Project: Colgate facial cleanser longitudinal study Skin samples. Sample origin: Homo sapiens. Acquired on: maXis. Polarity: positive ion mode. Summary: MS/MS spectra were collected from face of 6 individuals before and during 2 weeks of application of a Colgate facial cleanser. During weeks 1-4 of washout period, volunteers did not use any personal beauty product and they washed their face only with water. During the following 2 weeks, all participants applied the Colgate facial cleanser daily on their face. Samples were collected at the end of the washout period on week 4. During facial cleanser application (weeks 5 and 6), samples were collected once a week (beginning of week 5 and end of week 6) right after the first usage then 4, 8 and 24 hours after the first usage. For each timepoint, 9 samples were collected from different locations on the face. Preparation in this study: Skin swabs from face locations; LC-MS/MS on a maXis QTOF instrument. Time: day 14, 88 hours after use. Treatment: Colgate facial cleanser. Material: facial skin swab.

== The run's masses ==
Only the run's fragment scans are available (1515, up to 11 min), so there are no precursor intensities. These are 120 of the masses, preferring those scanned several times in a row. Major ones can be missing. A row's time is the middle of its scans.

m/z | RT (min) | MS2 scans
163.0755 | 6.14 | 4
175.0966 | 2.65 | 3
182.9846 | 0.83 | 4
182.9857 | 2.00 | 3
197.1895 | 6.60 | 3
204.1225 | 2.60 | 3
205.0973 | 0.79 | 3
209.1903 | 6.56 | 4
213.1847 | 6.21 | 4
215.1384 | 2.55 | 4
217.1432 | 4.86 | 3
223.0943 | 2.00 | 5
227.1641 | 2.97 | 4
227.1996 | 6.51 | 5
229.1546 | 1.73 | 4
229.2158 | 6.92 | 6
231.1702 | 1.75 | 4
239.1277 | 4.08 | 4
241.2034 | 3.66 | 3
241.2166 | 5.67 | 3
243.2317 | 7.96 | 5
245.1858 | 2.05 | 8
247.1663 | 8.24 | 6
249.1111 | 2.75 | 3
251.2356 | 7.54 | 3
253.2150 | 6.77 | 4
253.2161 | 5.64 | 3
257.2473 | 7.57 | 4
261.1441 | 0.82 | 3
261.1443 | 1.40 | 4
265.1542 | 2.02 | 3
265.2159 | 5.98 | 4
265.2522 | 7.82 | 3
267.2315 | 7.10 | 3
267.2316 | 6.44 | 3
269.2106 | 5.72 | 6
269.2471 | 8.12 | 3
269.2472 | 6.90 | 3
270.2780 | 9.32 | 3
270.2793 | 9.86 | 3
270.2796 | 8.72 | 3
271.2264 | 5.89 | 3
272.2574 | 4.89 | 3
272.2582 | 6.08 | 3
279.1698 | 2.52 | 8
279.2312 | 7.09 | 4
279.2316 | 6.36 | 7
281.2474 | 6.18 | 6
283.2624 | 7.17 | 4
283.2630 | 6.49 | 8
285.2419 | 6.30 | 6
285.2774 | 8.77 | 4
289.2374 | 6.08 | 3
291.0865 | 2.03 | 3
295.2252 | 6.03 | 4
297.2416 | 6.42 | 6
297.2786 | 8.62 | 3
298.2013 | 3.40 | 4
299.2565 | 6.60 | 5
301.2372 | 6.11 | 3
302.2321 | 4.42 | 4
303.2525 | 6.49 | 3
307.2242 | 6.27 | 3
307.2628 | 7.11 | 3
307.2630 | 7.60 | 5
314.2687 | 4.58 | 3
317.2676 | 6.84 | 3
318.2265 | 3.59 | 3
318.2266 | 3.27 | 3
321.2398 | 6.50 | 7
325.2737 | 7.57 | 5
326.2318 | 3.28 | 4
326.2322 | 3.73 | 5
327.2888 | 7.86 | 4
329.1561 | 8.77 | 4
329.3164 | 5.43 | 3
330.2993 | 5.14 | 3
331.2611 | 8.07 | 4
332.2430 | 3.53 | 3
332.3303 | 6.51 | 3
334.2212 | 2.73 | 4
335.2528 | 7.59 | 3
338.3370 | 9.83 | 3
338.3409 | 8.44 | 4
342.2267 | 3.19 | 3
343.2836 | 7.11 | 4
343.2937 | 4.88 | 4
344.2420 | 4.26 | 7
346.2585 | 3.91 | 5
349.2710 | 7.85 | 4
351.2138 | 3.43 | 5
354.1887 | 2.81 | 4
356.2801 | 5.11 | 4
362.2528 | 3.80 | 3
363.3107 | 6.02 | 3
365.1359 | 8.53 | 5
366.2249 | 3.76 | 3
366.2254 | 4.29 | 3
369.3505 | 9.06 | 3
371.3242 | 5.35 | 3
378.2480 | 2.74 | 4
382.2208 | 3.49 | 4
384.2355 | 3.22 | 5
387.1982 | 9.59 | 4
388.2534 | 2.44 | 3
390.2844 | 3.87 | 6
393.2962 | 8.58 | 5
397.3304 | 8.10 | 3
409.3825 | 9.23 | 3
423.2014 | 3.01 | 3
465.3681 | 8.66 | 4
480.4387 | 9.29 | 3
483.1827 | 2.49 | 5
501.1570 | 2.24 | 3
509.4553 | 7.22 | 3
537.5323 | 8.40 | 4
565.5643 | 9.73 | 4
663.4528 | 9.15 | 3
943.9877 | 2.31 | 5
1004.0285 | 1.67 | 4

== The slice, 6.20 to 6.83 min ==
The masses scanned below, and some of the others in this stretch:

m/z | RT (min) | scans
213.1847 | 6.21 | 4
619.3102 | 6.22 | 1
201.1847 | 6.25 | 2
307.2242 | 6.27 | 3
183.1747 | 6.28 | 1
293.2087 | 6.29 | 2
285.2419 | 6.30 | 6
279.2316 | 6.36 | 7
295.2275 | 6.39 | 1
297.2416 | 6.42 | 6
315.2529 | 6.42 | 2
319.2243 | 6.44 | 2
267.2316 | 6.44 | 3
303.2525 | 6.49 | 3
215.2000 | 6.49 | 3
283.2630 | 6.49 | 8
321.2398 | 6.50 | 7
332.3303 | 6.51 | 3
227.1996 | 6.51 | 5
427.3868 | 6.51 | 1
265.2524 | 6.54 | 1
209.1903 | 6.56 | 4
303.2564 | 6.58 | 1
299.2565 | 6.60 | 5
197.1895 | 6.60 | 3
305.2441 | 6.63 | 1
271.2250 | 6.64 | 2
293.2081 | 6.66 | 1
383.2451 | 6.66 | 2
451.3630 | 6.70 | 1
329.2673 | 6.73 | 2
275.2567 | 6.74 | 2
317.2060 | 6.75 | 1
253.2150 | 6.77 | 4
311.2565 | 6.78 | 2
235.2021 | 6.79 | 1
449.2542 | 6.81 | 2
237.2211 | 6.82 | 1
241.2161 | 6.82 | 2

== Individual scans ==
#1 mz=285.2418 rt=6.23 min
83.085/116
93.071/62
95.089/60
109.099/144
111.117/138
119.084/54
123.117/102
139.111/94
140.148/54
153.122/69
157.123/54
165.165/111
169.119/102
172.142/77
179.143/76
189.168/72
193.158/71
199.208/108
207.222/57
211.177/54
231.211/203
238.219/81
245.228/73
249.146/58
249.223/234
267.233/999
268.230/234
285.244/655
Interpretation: The ion is C17H33O3+.
Peaks:
m/z 83.085 C6H11+
m/z 93.071 C7H9+
m/z 111.117 C8H15+
m/z 123.117 C9H15+
m/z 139.111 C9H15O+
m/z 157.123 C9H17O2+
m/z 165.165 C12H21+
m/z 231.211 C17H27+ loss of 3 H2O
m/z 267.233 C17H31O2+ loss of H2O
m/z 285.244 C17H33O3+ (precursor)

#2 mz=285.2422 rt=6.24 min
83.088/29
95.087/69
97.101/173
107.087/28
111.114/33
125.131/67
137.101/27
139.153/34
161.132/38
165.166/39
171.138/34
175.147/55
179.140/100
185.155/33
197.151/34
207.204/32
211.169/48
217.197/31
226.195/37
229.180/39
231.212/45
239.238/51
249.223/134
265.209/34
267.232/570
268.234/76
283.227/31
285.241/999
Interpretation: Likely formula C17H32O3 ([M+H]+, ion C17H33O3+).
Peaks:
m/z 97.101 C7H13+
m/z 171.138 C10H19O2+
m/z 211.169 C13H23O2+ loss of C4H10O
m/z 229.180 C13H25O3+ loss of C4H8
m/z 231.212 C17H27+ loss of 3 H2O
m/z 239.238 C16H31O+ loss of CH2O2
m/z 249.223 C17H29O+ loss of 2 H2O
m/z 267.232 C17H31O2+ loss of H2O
m/z 285.241 C17H33O3+ (precursor)
Candidates for C17H32O3 [M+H]+, with the chance of each:
10% 4-oxoheptadecanoic acid, CCCCCCCCCCCCCC(=O)CCC(=O)O
3% 9-Keto heptadecylic acid, CCCCCCCCC(=O)CCCCCCCC(=O)O
87% none of these

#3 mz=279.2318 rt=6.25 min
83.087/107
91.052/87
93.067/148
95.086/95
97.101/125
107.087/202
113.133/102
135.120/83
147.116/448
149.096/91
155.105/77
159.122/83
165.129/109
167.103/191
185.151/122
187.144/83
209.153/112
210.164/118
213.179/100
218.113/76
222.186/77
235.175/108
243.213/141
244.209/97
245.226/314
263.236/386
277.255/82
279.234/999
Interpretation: The ion is C18H31O2+.

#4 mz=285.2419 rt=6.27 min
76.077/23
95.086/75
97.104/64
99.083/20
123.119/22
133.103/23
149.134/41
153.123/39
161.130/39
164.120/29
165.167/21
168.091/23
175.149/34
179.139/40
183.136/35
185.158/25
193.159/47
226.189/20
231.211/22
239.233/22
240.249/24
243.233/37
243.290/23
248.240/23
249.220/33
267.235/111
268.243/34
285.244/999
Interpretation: The ion is C17H33O3+.

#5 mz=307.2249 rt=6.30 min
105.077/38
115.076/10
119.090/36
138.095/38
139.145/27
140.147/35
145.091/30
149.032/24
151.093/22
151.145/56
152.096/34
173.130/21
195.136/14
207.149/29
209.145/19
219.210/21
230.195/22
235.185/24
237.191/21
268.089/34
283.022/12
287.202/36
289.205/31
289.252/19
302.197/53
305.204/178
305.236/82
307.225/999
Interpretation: Appears at about the same time as scan 2, and the two masses fit one molecule, C17H32O3, as [M+H]+ there and [M+Na]+ here. From this scan alone: Tentative composition C19H31O3+. A better scan would help confirm this.

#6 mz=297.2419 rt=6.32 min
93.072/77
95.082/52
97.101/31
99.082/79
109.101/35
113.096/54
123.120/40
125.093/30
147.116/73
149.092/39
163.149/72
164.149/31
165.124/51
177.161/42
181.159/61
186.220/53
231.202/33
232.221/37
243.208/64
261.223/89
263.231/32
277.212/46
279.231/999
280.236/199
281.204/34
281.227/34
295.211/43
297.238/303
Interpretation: Likely formula C18H32O3 ([M+H]+, ion C18H33O3+). A better scan would help confirm this.
Peaks:
m/z 113.096 C7H13O+
m/z 147.116 C11H15+
m/z 181.159 C12H21O+
m/z 279.231 C18H31O2+ loss of H2O

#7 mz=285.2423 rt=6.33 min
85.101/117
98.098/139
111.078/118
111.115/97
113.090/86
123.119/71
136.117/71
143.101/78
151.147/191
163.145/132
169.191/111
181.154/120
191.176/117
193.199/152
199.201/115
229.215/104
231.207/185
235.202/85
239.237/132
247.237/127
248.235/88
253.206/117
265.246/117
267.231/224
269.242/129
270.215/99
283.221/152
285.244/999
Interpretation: The ion is C17H33O3+.

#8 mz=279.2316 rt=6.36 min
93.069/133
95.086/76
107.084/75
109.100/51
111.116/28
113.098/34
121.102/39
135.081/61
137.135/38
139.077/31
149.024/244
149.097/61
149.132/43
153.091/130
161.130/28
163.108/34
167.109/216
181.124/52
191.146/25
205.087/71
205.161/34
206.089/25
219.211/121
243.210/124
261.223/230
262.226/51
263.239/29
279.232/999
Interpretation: The ion is C18H31O2+. Likely class: Fatty Acyls.
Peaks:
m/z 93.069 C7H9+
m/z 95.086 C7H11+
m/z 107.084 C8H11+
m/z 109.100 C8H13+
m/z 111.116 C8H15+
m/z 121.102 C9H13+
m/z 135.081 C9H11O+
m/z 149.097 C10H13O+
m/z 149.132 C11H17+
m/z 153.091 C9H13O2+
m/z 219.211 C16H27+ loss of C2H4O2
m/z 243.210 C18H27+ loss of 2 H2O
m/z 261.223 C18H29O+ loss of H2O
m/z 279.232 C18H31O2+ (precursor)

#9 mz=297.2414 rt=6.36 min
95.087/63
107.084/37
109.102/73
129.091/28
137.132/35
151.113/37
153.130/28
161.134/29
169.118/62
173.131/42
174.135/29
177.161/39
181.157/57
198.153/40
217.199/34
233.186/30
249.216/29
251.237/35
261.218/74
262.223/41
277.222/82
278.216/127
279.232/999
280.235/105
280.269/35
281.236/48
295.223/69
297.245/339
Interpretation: Likely formula C18H32O3 ([M+H]+, ion C18H33O3+).
Peaks:
m/z 109.102 C8H13+
m/z 181.157 C12H21O+
m/z 279.232 C18H31O2+ loss of H2O
m/z 297.245 C18H33O3+ (precursor)

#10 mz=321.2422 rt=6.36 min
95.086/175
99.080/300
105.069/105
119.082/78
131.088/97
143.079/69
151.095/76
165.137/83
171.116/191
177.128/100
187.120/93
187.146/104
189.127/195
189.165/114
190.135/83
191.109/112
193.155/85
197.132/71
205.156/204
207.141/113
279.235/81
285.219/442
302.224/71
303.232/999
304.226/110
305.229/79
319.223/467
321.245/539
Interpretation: Precursor loses H2O to 303.232, 2 H2O to 285.219. Small ions: 95.086 C7H11+.

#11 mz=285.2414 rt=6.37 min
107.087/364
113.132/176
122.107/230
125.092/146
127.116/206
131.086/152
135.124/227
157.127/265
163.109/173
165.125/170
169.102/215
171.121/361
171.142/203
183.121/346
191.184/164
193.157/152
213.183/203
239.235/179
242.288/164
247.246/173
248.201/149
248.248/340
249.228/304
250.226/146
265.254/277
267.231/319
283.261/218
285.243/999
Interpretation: The ion is C17H33O3+. Some main peaks are unassigned, so the spectrum may be mixed.

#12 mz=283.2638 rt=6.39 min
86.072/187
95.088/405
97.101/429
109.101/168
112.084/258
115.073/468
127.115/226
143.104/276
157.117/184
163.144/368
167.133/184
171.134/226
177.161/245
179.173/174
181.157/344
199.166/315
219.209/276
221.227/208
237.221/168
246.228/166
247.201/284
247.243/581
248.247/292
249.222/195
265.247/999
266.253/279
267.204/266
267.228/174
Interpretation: Precursor loses 2 H2O to 247.243, C2H6O to 237.221. Small ions: 109.101 C8H13+, 97.101 C7H13+.

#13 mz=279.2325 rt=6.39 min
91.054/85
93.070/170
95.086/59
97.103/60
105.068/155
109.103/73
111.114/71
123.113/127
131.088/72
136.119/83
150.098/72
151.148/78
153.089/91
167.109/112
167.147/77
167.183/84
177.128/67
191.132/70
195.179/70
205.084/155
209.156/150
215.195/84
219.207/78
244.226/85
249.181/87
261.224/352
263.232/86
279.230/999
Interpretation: Tentative composition C18H31O2+.

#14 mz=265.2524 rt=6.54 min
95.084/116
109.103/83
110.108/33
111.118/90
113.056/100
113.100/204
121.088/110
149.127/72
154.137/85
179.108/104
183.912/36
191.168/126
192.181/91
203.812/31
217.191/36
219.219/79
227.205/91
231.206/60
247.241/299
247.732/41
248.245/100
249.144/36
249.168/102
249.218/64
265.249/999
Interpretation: Precursor loses H2O to 247.241. Small ions: 111.118 C8H15+.

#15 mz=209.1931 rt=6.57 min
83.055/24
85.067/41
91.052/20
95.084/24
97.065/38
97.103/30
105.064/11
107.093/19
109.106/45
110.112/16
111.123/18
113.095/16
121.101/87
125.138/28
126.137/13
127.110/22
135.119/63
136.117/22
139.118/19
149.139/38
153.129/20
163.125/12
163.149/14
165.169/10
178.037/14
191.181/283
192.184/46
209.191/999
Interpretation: Unknown.

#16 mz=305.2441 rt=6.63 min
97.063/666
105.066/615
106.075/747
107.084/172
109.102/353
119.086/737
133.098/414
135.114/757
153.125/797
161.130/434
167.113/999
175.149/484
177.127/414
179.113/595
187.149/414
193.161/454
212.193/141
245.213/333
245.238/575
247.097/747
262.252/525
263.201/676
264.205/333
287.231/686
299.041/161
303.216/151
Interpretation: The ion is C18H34NaO2+. This ion alone may not settle the call.

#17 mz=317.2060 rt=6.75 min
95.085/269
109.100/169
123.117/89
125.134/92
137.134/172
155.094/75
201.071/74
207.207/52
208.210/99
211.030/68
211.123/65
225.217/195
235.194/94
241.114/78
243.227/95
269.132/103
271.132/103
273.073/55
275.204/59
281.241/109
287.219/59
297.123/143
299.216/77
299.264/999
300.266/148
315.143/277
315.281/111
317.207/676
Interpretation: Tentative composition C18H30NaO3+. This ion alone may not settle the call.

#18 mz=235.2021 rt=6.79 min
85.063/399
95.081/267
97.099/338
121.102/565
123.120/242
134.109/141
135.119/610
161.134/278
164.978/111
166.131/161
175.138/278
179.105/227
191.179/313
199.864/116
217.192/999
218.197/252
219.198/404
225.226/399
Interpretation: Precursor loses H2O to 217.192.

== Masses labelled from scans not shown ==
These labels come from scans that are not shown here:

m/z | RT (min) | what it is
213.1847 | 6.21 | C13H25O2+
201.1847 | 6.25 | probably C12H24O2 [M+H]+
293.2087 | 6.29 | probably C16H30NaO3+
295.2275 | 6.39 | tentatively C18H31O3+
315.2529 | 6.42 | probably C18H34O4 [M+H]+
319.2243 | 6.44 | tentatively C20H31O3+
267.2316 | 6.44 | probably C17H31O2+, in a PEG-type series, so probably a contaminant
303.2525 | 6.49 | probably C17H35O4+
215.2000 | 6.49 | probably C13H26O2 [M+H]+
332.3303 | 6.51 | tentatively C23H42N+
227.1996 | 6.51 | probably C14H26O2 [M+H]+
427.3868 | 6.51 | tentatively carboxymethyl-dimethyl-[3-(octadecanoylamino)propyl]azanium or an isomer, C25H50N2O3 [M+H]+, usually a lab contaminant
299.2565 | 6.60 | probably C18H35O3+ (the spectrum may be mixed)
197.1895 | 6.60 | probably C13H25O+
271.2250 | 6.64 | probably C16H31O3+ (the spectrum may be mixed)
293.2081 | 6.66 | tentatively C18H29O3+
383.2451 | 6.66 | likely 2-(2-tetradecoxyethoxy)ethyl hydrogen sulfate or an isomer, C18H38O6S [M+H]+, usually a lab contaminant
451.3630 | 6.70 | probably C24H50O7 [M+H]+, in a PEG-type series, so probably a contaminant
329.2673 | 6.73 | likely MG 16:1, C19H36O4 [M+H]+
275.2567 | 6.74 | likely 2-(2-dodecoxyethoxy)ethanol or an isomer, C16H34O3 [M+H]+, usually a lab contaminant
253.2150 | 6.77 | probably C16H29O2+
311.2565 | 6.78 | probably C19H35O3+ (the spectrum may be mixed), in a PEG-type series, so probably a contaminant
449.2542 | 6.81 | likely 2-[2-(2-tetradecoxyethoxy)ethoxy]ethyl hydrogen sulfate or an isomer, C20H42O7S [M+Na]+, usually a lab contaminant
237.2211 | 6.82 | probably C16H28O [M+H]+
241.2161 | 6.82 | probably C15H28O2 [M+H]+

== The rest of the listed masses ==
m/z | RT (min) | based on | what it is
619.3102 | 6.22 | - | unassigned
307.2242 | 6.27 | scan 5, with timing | tentatively C19H31O3+, though it may just be [M+Na]+ of the molecule that gives 285.2419 (C17H32O3)
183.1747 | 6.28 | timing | probably [M+H-H2O]+ of the molecule that gives 201.1847 (C12H24O2)
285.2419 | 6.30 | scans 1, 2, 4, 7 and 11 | probably C17H32O3 [M+H]+
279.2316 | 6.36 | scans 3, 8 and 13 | probably C18H31O2+
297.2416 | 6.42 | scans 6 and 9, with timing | probably [M+H-H2O]+ of the molecule that gives 315.2529 (C18H34O4)
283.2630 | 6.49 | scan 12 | unassigned
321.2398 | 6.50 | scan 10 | unassigned
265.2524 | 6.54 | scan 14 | unassigned
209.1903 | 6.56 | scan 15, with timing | probably [M+H-H2O]+ of the molecule that gives 227.1996 (C14H26O2)
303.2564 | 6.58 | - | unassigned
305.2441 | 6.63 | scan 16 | probably C18H34NaO2+
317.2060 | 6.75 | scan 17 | tentatively C18H30NaO3+
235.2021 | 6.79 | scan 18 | unassigned

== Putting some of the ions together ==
- At 6.25 min, 2 masses probably come from one molecule, C12H24O2: 201.1847 [M+H]+ and 183.1747 [M+H-H2O]+.
- At 6.42 min, 2 masses probably come from one molecule, C18H34O4: 315.2529 [M+H]+ and 297.2416 [M+H-H2O]+.
- At 6.51 min, 2 masses probably come from one molecule, C14H26O2: 227.1996 [M+H]+ and 209.1903 [M+H-H2O]+.